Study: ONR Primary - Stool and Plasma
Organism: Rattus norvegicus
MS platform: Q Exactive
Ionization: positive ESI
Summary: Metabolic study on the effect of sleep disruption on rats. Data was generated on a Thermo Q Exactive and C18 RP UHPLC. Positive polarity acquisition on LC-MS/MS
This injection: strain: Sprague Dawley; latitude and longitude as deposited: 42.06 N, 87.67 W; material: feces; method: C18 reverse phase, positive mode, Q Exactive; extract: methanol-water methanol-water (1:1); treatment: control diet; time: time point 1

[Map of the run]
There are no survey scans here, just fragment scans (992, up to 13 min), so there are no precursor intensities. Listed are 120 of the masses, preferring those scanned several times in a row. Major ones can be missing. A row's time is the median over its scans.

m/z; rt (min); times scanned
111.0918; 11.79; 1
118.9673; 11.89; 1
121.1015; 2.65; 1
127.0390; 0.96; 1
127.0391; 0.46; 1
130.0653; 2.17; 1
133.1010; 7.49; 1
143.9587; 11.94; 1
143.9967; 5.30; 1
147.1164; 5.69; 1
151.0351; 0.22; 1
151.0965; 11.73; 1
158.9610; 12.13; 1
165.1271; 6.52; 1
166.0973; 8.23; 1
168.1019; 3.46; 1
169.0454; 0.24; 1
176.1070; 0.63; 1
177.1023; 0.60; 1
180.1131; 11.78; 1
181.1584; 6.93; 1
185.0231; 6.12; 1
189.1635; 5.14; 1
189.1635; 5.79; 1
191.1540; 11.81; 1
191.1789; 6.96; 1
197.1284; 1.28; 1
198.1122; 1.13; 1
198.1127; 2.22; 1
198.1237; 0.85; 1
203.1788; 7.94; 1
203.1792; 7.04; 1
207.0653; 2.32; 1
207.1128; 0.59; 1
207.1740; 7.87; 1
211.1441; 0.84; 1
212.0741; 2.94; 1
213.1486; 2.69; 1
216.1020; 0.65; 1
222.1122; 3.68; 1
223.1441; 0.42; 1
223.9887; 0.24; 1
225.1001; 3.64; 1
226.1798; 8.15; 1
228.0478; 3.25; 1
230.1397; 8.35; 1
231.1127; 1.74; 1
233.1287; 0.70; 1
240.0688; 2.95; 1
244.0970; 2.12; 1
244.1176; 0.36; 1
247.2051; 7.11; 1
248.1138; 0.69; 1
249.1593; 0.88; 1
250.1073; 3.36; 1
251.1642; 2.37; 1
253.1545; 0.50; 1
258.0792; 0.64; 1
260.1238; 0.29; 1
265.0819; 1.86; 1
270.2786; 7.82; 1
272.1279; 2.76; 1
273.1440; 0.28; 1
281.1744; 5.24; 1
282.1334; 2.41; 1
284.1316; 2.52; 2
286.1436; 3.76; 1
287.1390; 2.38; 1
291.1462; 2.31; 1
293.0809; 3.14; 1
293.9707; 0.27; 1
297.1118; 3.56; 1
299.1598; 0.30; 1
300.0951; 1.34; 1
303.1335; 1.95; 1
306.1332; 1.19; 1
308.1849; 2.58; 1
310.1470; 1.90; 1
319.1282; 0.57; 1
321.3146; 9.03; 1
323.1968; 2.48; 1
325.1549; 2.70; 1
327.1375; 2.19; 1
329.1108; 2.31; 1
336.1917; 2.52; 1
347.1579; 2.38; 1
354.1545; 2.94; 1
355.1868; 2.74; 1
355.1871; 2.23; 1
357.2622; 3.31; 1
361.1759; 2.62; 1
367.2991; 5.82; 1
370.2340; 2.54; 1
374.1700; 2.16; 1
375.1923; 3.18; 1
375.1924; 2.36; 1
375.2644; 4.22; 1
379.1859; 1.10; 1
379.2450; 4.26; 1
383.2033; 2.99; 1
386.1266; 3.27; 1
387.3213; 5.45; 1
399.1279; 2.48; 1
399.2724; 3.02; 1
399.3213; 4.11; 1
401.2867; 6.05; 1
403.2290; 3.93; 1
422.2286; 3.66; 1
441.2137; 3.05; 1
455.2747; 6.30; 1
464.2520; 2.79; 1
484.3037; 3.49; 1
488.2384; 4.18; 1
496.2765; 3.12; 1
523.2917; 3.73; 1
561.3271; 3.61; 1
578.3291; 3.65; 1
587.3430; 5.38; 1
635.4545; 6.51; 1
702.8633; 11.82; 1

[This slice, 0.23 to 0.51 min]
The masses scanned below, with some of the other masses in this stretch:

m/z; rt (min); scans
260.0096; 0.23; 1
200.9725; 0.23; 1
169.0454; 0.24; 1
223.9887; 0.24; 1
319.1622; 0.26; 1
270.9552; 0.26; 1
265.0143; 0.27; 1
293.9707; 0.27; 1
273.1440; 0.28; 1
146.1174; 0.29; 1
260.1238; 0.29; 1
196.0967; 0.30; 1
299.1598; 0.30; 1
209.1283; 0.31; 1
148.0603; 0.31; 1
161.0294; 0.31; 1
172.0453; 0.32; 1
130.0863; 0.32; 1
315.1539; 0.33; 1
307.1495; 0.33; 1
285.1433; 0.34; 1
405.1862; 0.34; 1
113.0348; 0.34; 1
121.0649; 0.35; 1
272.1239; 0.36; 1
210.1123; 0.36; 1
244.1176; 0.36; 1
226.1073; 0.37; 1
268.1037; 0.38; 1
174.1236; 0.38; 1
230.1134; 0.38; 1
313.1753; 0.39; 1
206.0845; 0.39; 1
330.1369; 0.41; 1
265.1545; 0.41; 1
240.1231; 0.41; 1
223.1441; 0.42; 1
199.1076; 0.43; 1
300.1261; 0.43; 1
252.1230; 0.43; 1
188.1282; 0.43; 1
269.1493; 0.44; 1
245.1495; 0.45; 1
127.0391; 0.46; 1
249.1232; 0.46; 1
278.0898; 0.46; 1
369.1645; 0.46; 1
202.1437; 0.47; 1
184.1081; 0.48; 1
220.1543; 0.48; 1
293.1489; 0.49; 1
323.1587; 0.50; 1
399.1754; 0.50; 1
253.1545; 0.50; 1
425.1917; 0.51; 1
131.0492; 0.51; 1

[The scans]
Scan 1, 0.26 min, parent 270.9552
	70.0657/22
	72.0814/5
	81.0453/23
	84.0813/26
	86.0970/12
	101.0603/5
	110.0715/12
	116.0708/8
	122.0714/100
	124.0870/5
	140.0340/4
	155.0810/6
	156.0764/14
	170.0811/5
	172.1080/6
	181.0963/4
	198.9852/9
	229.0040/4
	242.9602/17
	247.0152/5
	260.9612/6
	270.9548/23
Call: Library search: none. Formula: undetermined. Neutral losses: CO to 242.9602. By mass alone: 70.0657 C4H8N+.

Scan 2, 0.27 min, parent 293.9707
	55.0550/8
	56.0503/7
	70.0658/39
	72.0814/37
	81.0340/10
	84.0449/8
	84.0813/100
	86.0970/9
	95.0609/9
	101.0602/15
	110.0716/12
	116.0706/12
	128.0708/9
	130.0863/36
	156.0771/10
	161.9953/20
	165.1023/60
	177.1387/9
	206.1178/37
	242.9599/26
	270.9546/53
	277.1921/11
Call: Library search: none. Formula: undetermined. By mass alone: 86.0970 C5H12N+, 84.0813 C5H10N+, 84.0449 C4H6NO+, 81.0340 C5H5O+, 72.0814 C4H10N+, 70.0658 C4H8N+, 56.0503 C3H6N+, 55.0550 C4H7+.

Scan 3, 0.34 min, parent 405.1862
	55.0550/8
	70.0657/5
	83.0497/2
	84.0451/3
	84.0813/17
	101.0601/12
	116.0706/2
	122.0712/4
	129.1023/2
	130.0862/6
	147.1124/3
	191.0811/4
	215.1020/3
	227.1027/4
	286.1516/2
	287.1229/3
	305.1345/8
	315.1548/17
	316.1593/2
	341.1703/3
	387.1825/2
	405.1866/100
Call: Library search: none. Tentative formulas, best first: C17H29N2O9+, score 0.60. Assuming C17H29N2O9+: fragment formulas: 341.1703 C16H25N2O6+, 315.1548 C14H23N2O6+, 305.1345 C12H21N2O7+, 287.1229 C12H19N2O6+, 227.1027 C10H15N2O4+, 215.1020 C9H15N2O4+, 191.0811 C10H11N2O2+, 147.1124 C6H15N2O2+, 130.0862 C6H12NO2+, 129.1023 C6H13N2O+, 116.0706 C5H10NO2+, 101.0601 C5H9O2+, 84.0813 C5H10N+, 84.0451 C4H6NO+, 83.0497 C5H7O+, 70.0657 C4H8N+, 55.0550 C4H7+. Neutral losses: CH2O2 + H2O to 341.1703.

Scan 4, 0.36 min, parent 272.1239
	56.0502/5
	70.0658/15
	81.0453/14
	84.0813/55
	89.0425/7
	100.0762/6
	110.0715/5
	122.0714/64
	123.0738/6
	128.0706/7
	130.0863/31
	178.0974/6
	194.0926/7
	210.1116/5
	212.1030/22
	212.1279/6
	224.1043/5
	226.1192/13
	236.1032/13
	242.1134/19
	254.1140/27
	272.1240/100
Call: Ion formula C11H18N3O5+; adduct and structure open.
Annotated peaks: 56.0502 C3H6N+; 70.0658 C4H8N+; 81.0453 C4H5N2+; 84.0813 C5H10N+; 100.0762 C5H10NO+; 110.0715 C5H8N3+; 122.0714 C6H8N3+; 128.0706 C6H10NO2+; 130.0863 C6H12NO2+; 178.0974 C9H12N3O+ loss of C2H6O4; 194.0926 C9H12N3O2+ loss of C2H6O3; 212.1030 C9H14N3O3+ loss of C2H4O2; 224.1043 C10H14N3O3+ loss of CH4O2; 226.1192 C10H16N3O3+ loss of CH2O2; 236.1032 C11H14N3O3+ loss of 2 H2O; 242.1134 C10H16N3O4+ loss of CH2O; 254.1140 C11H16N3O4+ loss of H2O; 272.1240 precursor

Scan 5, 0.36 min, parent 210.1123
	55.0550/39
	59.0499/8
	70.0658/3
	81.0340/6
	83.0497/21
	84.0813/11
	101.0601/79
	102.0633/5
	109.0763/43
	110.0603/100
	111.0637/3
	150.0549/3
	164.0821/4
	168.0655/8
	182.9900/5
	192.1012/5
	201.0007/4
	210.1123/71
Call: Ion formula C11H16NO3+; adduct and structure open.
Ranked candidates for C11H15NO3 [M+H]+: 5-(4-methyl-2-oxo-1-pyridinyl)pentanoic acid, Cc1ccn(CCCCC(=O)O)c(=O)c1 (6%); 5-(3-methyl-2-oxo-1-pyridinyl)pentanoic acid, Cc1cccn(CCCCC(=O)O)c1=O (4%); none of these (90%)
Annotated peaks: 55.0550 C4H7+; 59.0499 C3H7O+; 81.0340 C5H5O+; 83.0497 C5H7O+; 84.0813 C5H10N+; 101.0601 C5H9O2+; 110.0603 C6H8NO+; 168.0655 C8H10NO3+ loss of C3H6; 192.1012 C11H14NO2+ loss of H2O; 210.1123 precursor

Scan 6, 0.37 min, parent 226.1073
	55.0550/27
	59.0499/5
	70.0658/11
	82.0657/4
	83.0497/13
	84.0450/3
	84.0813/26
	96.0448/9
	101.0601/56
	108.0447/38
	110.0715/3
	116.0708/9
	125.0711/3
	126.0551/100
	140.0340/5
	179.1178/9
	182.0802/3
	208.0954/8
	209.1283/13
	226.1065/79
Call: Ion formula C11H16NO4+; adduct and structure open.
Annotated peaks: 55.0550 C4H7+; 59.0499 C3H7O+; 70.0658 C4H8N+; 82.0657 C5H8N+; 83.0497 C5H7O+; 84.0813 C5H10N+; 96.0448 C5H6NO+; 101.0601 C5H9O2+; 108.0447 C6H6NO+; 116.0708 C5H10NO2+; 126.0551 C6H8NO2+; 140.0340 C6H6NO3+ loss of C5H10O; 226.1065 precursor

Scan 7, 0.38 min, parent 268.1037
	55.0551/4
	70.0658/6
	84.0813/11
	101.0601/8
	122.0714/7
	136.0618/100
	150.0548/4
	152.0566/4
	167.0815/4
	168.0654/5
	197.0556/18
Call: Ion C10H14N5O4+, likely [M+H]+ of C10H13N5O4; structure open.
Annotated peaks: 55.0551 C4H7+; 70.0658 C4H8N+; 84.0813 C5H10N+; 101.0601 C5H9O2+; 122.0714 C6H8N3+; 136.0618 C5H6N5+; 167.0815 C8H11N2O2+; 168.0654 C8H10NO3+; 197.0556 C8H9N2O4+ loss of C2H5N3

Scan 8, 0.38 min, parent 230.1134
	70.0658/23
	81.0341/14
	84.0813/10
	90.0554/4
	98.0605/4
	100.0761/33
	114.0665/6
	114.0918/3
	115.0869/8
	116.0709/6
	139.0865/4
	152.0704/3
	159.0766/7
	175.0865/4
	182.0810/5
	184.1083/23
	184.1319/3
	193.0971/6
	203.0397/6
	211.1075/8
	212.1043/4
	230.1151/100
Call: Ion formula C9H16N3O4+; adduct and structure open.
Annotated peaks: 70.0658 C4H8N+; 81.0341 C5H5O+; 84.0813 C5H10N+; 90.0554 C3H8NO2+; 98.0605 C5H8NO+; 100.0761 C5H10NO+; 114.0665 C4H8N3O+; 114.0918 C6H12NO+; 115.0869 C5H11N2O+; 116.0709 C5H10NO2+; 139.0865 C7H11N2O+ loss of C2H5NO3; 152.0704 C8H10NO2+ loss of CH6N2O2; 159.0766 C6H11N2O3+ loss of C3H5NO; 184.1083 C8H14N3O2+ loss of CH2O2; 212.1043 C9H14N3O3+ loss of H2O; 230.1151 precursor

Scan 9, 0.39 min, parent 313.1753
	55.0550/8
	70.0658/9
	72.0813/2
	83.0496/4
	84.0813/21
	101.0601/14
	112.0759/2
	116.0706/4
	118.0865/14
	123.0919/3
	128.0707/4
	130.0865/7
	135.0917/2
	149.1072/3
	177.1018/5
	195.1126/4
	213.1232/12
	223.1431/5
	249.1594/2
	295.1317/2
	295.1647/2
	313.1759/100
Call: Tentative composition C15H25N2O5+.
Annotated peaks: 55.0550 C4H7+; 70.0658 C4H8N+; 72.0813 C4H10N+; 83.0496 C5H7O+; 84.0813 C5H10N+; 101.0601 C5H9O2+; 112.0759 C6H10NO+; 116.0706 C5H10NO2+; 118.0865 C5H12NO2+; 123.0919 C7H11N2+; 128.0707 C6H10NO2+; 130.0865 C6H12NO2+; 135.0917 C8H11N2+; 149.1072 C9H13N2+; 177.1018 C10H13N2O+; 195.1126 C10H15N2O2+; 213.1232 C10H17N2O3+; 249.1594 C14H21N2O2+ loss of CH2O2 + H2O; 295.1647 C15H23N2O4+ loss of H2O; 313.1759 precursor

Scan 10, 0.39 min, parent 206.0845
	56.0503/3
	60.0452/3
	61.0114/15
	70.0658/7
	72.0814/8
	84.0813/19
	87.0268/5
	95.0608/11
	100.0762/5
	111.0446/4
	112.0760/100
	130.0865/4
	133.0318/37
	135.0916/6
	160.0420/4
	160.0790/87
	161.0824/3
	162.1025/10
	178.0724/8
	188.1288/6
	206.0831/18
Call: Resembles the [M+H]+ spectrum of Methionine (CSCCC(N)C(=O)O, m/z 150.0583); the precursor differs by +C3H4O. Ion C8H16NO3S+, neutral C8H15NO3S. The link is tentative.
Annotated peaks: 56.0503 C3H6N+; 61.0114 C2H5S+; 70.0658 C4H8N+; 87.0268 C4H7S+; 100.0762 C5H10NO+; 112.0760 C6H10NO+ loss of C2H6O2S; 133.0318 C5H9O2S+ loss of C3H7NO; 160.0790 C7H14NOS+ loss of CH2O2; 206.0831 precursor

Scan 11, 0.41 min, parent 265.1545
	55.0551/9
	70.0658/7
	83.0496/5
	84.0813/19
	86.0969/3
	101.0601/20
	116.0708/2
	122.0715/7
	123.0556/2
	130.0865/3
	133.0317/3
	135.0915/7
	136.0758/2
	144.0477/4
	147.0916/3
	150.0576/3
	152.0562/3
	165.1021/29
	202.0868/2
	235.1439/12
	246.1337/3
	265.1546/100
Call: Ion formula C14H21N2O3+; adduct and structure open. Another ion of the same compound would help confirm this.
Annotated peaks: 55.0551 C4H7+; 70.0658 C4H8N+; 83.0496 C5H7O+; 84.0813 C5H10N+; 86.0969 C5H12N+; 101.0601 C5H9O2+; 116.0708 C5H10NO2+; 123.0556 C6H7N2O+; 130.0865 C6H12NO2+; 135.0915 C8H11N2+; 136.0758 C8H10NO+; 147.0916 C9H11N2+; 165.1021 C9H13N2O+; 202.0868 C12H12NO2+; 235.1439 C13H19N2O2+ loss of CH2O; 265.1546 precursor

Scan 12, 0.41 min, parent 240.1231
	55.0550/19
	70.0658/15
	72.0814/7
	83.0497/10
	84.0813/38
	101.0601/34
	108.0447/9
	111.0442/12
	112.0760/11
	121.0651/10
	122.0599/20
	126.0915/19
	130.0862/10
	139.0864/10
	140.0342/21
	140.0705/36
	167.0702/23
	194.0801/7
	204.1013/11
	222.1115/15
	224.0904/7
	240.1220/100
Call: Ion formula C12H18NO4+; adduct and structure open.
Ranked candidates for C12H17NO4 [M+H]+: O=C(O)C1(NCc2ccc(CO)o2)CCCC1 (14%); none of these (86%)
Annotated peaks: 55.0550 C4H7+; 70.0658 C4H8N+; 72.0814 C4H10N+; 83.0497 C5H7O+; 84.0813 C5H10N+; 101.0601 C5H9O2+; 108.0447 C6H6NO+; 111.0442 C6H7O2+; 112.0760 C6H10NO+; 121.0651 C8H9O+; 122.0599 C7H8NO+; 126.0915 C7H12NO+; 130.0862 C6H12NO2+; 140.0342 C6H6NO3+; 140.0705 C7H10NO2+; 167.0702 C9H11O3+ loss of C3H7NO; 204.1013 C12H14NO2+ loss of 2 H2O; 240.1220 precursor

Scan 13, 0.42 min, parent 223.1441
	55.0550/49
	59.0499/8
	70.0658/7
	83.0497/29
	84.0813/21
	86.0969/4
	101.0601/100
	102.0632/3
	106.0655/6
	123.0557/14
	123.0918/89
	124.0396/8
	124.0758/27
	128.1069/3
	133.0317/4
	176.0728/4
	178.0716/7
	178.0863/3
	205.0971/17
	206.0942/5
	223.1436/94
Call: Tentative composition C12H19N2O2+.
Annotated peaks: 55.0550 C4H7+; 59.0499 C3H7O+; 70.0658 C4H8N+; 83.0497 C5H7O+; 84.0813 C5H10N+; 86.0969 C5H12N+; 101.0601 C5H9O2+; 106.0655 C7H8N+; 123.0557 C6H7N2O+; 123.0918 C7H11N2+; 124.0396 C6H6NO2+ loss of C6H13N; 124.0758 C7H10NO+ loss of C5H9NO; 223.1436 precursor

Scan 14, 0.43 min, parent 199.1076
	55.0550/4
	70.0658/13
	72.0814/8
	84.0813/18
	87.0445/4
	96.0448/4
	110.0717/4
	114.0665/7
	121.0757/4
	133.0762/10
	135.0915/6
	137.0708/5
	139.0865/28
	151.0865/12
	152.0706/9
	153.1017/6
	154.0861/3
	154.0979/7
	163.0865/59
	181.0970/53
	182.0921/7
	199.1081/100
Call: Ion formula C9H15N2O3+; adduct and structure open.
Annotated peaks: 55.0550 C4H7+; 70.0658 C4H8N+; 72.0814 C4H10N+; 84.0813 C5H10N+; 87.0445 C4H7O2+; 96.0448 C5H6NO+; 121.0757 C7H9N2+ loss of C2H6O3; 133.0762 C8H9N2+; 135.0915 C8H11N2+ loss of CH2O2 + H2O; 137.0708 C7H9N2O+ loss of C2H6O2; 139.0865 C7H11N2O+ loss of C2H4O2; 151.0865 C8H11N2O+ loss of CH4O2; 152.0706 C8H10NO2+ loss of CH5NO; 153.1017 C8H13N2O+ loss of CH2O2; 154.0861 C8H12NO2+ loss of CH3NO; 163.0865 C9H11N2O+ loss of 2 H2O; 181.0970 C9H13N2O2+ loss of H2O; 199.1081 precursor

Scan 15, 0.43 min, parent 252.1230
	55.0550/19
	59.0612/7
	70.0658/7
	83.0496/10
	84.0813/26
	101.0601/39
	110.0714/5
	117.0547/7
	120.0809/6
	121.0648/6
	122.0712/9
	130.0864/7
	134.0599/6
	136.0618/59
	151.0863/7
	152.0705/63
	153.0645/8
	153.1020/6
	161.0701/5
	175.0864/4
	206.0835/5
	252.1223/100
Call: Ion formula C13H18NO4+; adduct and structure open.
Annotated peaks: 55.0550 C4H7+; 70.0658 C4H8N+; 83.0496 C5H7O+; 84.0813 C5H10N+; 101.0601 C5H9O2+; 117.0547 C5H9O3+; 120.0809 C8H10N+; 121.0648 C8H9O+; 130.0864 C6H12NO2+; 134.0599 C8H8NO+; 152.0705 C8H10NO2+; 252.1223 precursor

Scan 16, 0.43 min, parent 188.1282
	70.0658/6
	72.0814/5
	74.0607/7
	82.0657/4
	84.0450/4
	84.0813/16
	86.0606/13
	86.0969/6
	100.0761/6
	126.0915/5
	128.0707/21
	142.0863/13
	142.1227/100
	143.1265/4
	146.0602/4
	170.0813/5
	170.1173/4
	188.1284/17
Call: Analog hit: a known compound | CCC=CC(=O)NC(C(=O)O)C(C)C | [M+H]+ | delta -12.0000 | -C. So [M+H]+ of C9H17NO3. The scaffold is a hypothesis.
Annotated peaks: 70.0658 C4H8N+; 72.0814 C4H10N+; 82.0657 C5H8N+; 84.0450 C4H6NO+; 84.0813 C5H10N+; 86.0606 C4H8NO+; 86.0969 C5H12N+; 100.0761 C5H10NO+ loss of C4H8O2; 126.0915 C7H12NO+ loss of C2H6O2; 128.0707 C6H10NO2+ loss of C3H8O; 142.0863 C7H12NO2+ loss of C2H6O; 142.1227 C8H16NO+ loss of CH2O2; 170.1173 C9H16NO2+ loss of H2O; 188.1284 precursor

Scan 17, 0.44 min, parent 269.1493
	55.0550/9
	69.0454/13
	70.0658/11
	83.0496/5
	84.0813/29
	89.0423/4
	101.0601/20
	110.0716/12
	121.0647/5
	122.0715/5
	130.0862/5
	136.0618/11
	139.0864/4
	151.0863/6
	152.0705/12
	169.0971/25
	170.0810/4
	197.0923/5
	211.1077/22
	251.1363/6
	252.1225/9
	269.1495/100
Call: Tentative composition C13H21N2O4+.
Annotated peaks: 55.0550 C4H7+; 69.0454 C3H5N2+; 70.0658 C4H8N+; 83.0496 C5H7O+; 84.0813 C5H10N+; 101.0601 C5H9O2+; 121.0647 C8H9O+; 130.0862 C6H12NO2+; 139.0864 C7H11N2O+; 151.0863 C8H11N2O+; 152.0705 C8H10NO2+; 169.0971 C8H13N2O2+; 170.0810 C8H12NO3+ loss of C5H9NO; 197.0923 C9H13N2O3+ loss of C4H8O; 211.1077 C10H15N2O3+ loss of C3H6O; 252.1225 C13H18NO4+ loss of NH3; 269.1495 precursor

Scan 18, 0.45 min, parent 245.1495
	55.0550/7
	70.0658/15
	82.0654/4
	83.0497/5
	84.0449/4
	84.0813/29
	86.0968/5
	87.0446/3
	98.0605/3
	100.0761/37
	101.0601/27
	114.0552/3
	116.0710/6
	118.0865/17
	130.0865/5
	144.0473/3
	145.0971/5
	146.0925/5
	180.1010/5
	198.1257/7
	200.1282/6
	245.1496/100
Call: Ion formula C11H21N2O4+; adduct and structure open. Likely class: Carboxylic acids and derivatives.
Annotated peaks: 55.0550 C4H7+; 70.0658 C4H8N+; 82.0654 C5H8N+; 83.0497 C5H7O+; 84.0449 C4H6NO+; 84.0813 C5H10N+; 86.0968 C5H12N+; 87.0446 C4H7O2+; 98.0605 C5H8NO+; 100.0761 C5H10NO+; 101.0601 C5H9O2+; 114.0552 C5H8NO2+; 116.0710 C5H10NO2+; 118.0865 C5H12NO2+; 130.0865 C6H12NO2+; 145.0971 C6H13N2O2+; 200.1282 C10H18NO3+ loss of CH3NO; 245.1496 precursor

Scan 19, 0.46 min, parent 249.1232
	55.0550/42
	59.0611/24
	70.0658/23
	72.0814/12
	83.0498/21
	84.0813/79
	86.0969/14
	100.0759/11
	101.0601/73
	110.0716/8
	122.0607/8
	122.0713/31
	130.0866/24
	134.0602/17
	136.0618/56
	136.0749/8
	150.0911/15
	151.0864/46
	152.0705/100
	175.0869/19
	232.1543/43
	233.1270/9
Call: Tentative composition C13H17N2O3+. Another ion of the same compound would help confirm this.
Annotated peaks: 55.0550 C4H7+; 59.0611 C2H7N2+; 70.0658 C4H8N+; 72.0814 C4H10N+; 83.0498 C5H7O+; 84.0813 C5H10N+; 86.0969 C5H12N+; 100.0759 C5H10NO+; 101.0601 C5H9O2+; 122.0607 C7H8NO+; 130.0866 C6H12NO2+; 134.0602 C8H8NO+; 136.0749 C8H10NO+; 150.0911 C9H12NO+ loss of C4H5NO2; 151.0864 C8H11N2O+ loss of C5H6O2; 152.0705 C8H10NO2+ loss of C5H7NO; 175.0869 C10H11N2O+ loss of C3H6O2

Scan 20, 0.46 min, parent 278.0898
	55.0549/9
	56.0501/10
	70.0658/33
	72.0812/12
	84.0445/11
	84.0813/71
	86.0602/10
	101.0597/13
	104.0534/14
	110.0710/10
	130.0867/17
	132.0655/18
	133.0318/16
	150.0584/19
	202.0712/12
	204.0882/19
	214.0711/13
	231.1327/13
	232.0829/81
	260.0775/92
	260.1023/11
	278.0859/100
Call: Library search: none. Formula: undetermined. By mass alone: 132.0655 C5H10NO3+, 130.0867 C6H12NO2+, 110.0710 C5H8N3+, 86.0602 C4H8NO+, 84.0813 C5H10N+, 84.0445 C4H6NO+, 72.0812 C4H10N+, 70.0658 C4H8N+, 56.0501 C3H6N+, 55.0549 C4H7+.

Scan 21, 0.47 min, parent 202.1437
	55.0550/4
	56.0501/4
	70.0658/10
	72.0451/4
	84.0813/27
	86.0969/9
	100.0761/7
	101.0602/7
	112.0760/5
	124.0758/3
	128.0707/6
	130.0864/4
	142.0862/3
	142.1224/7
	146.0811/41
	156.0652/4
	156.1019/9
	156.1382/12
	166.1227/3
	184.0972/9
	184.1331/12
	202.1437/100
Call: Ion formula C10H20NO3+; adduct and structure open.
Annotated peaks: 55.0550 C4H7+; 56.0501 C3H6N+; 70.0658 C4H8N+; 72.0451 C3H6NO+; 84.0813 C5H10N+; 86.0969 C5H12N+; 100.0761 C5H10NO+; 101.0602 C5H9O2+; 112.0760 C6H10NO+ loss of C4H10O2; 124.0758 C7H10NO+; 128.0707 C6H10NO2+ loss of C4H10O; 130.0864 C6H12NO2+ loss of C4H8O; 142.0862 C7H12NO2+ loss of C3H8O; 142.1224 C8H16NO+ loss of C2H4O2; 146.0811 C6H12NO3+ loss of C4H8; 156.1019 C8H14NO2+ loss of C2H6O; 156.1382 C9H18NO+ loss of CH2O2; 166.1227 C10H16NO+ loss of 2 H2O; 184.1331 C10H18NO2+ loss of H2O; 202.1437 precursor

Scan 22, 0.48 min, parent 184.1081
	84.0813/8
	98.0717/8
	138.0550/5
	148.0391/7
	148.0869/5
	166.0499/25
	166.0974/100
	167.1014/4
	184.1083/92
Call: Ion C8H14N3O2+, likely [M+H]+ of C8H13N3O2; structure open.
Annotated peaks: 84.0813 C5H10N+; 98.0717 C4H8N3+ loss of C4H6O2; 138.0550 C7H8NO2+ loss of CH6N2; 148.0869 C8H10N3+ loss of 2 H2O; 166.0974 C8H12N3O+ loss of H2O; 184.1083 precursor

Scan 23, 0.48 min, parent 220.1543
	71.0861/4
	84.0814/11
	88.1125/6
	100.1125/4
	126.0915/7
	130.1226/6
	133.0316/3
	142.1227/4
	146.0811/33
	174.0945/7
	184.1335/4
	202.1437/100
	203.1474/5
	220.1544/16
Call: Ion C10H22NO4+, likely [M+H]+ of C10H21NO4; structure open.
Annotated peaks: 84.0814 C5H10N+; 88.1125 C5H14N+; 126.0915 C7H12NO+; 130.1226 C7H16NO+ loss of C3H6O3; 142.1227 C8H16NO+ loss of C2H6O3; 146.0811 C6H12NO3+ loss of C4H10O; 202.1437 C10H20NO3+ loss of H2O; 220.1544 precursor

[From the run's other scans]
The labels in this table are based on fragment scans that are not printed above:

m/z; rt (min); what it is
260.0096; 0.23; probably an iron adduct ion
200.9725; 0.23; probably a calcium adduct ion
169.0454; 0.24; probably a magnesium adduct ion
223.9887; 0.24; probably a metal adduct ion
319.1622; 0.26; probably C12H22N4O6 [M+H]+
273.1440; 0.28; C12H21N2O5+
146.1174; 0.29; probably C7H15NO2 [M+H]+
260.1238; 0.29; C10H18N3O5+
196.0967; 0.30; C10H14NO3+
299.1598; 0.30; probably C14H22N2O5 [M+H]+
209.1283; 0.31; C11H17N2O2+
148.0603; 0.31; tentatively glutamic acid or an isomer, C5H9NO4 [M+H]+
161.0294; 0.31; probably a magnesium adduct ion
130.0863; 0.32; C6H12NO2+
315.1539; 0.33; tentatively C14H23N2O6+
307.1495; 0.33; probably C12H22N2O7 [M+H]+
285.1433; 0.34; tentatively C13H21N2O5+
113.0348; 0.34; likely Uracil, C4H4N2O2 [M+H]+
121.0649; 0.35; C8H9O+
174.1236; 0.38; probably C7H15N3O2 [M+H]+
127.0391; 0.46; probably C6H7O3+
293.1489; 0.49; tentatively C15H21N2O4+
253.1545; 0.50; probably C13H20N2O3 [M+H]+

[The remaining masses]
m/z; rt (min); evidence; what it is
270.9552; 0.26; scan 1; no label
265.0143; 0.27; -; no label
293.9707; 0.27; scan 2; no label
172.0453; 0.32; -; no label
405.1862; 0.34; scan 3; no label
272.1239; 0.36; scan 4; C11H18N3O5+
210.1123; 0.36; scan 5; C11H16NO3+
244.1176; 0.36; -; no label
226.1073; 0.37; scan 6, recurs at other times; C11H16NO4+ (perhaps background, or a peak's tail)
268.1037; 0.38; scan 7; probably C10H13N5O4 [M+H]+
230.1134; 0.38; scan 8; C9H16N3O4+
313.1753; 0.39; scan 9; tentatively C15H25N2O5+
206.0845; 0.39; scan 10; probably C8H15NO3S [M+H]+
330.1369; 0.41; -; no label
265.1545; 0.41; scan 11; probably C14H21N2O3+
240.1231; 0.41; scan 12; C12H18NO4+
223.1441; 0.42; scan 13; tentatively C12H19N2O2+
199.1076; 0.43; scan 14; C9H15N2O3+
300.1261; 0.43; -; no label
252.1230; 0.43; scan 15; C13H18NO4+
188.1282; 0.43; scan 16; probably C9H17NO3 [M+H]+
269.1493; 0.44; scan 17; tentatively C13H21N2O4+
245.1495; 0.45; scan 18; C11H21N2O4+
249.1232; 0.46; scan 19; tentatively C13H17N2O3+
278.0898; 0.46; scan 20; no label
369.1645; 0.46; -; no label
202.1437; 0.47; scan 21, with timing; probably [M+H-H2O]+ of the molecule that gives 220.1543 (C10H21NO4)
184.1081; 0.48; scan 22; probably C8H13N3O2 [M+H]+
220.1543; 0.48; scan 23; probably C10H21NO4 [M+H]+
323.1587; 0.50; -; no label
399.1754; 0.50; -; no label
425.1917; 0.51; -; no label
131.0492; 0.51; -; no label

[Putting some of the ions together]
- At 0.48 min, 2 masses probably come from one molecule, C10H21NO4: 220.1543 [M+H]+ and 202.1437 [M+H-H2O]+.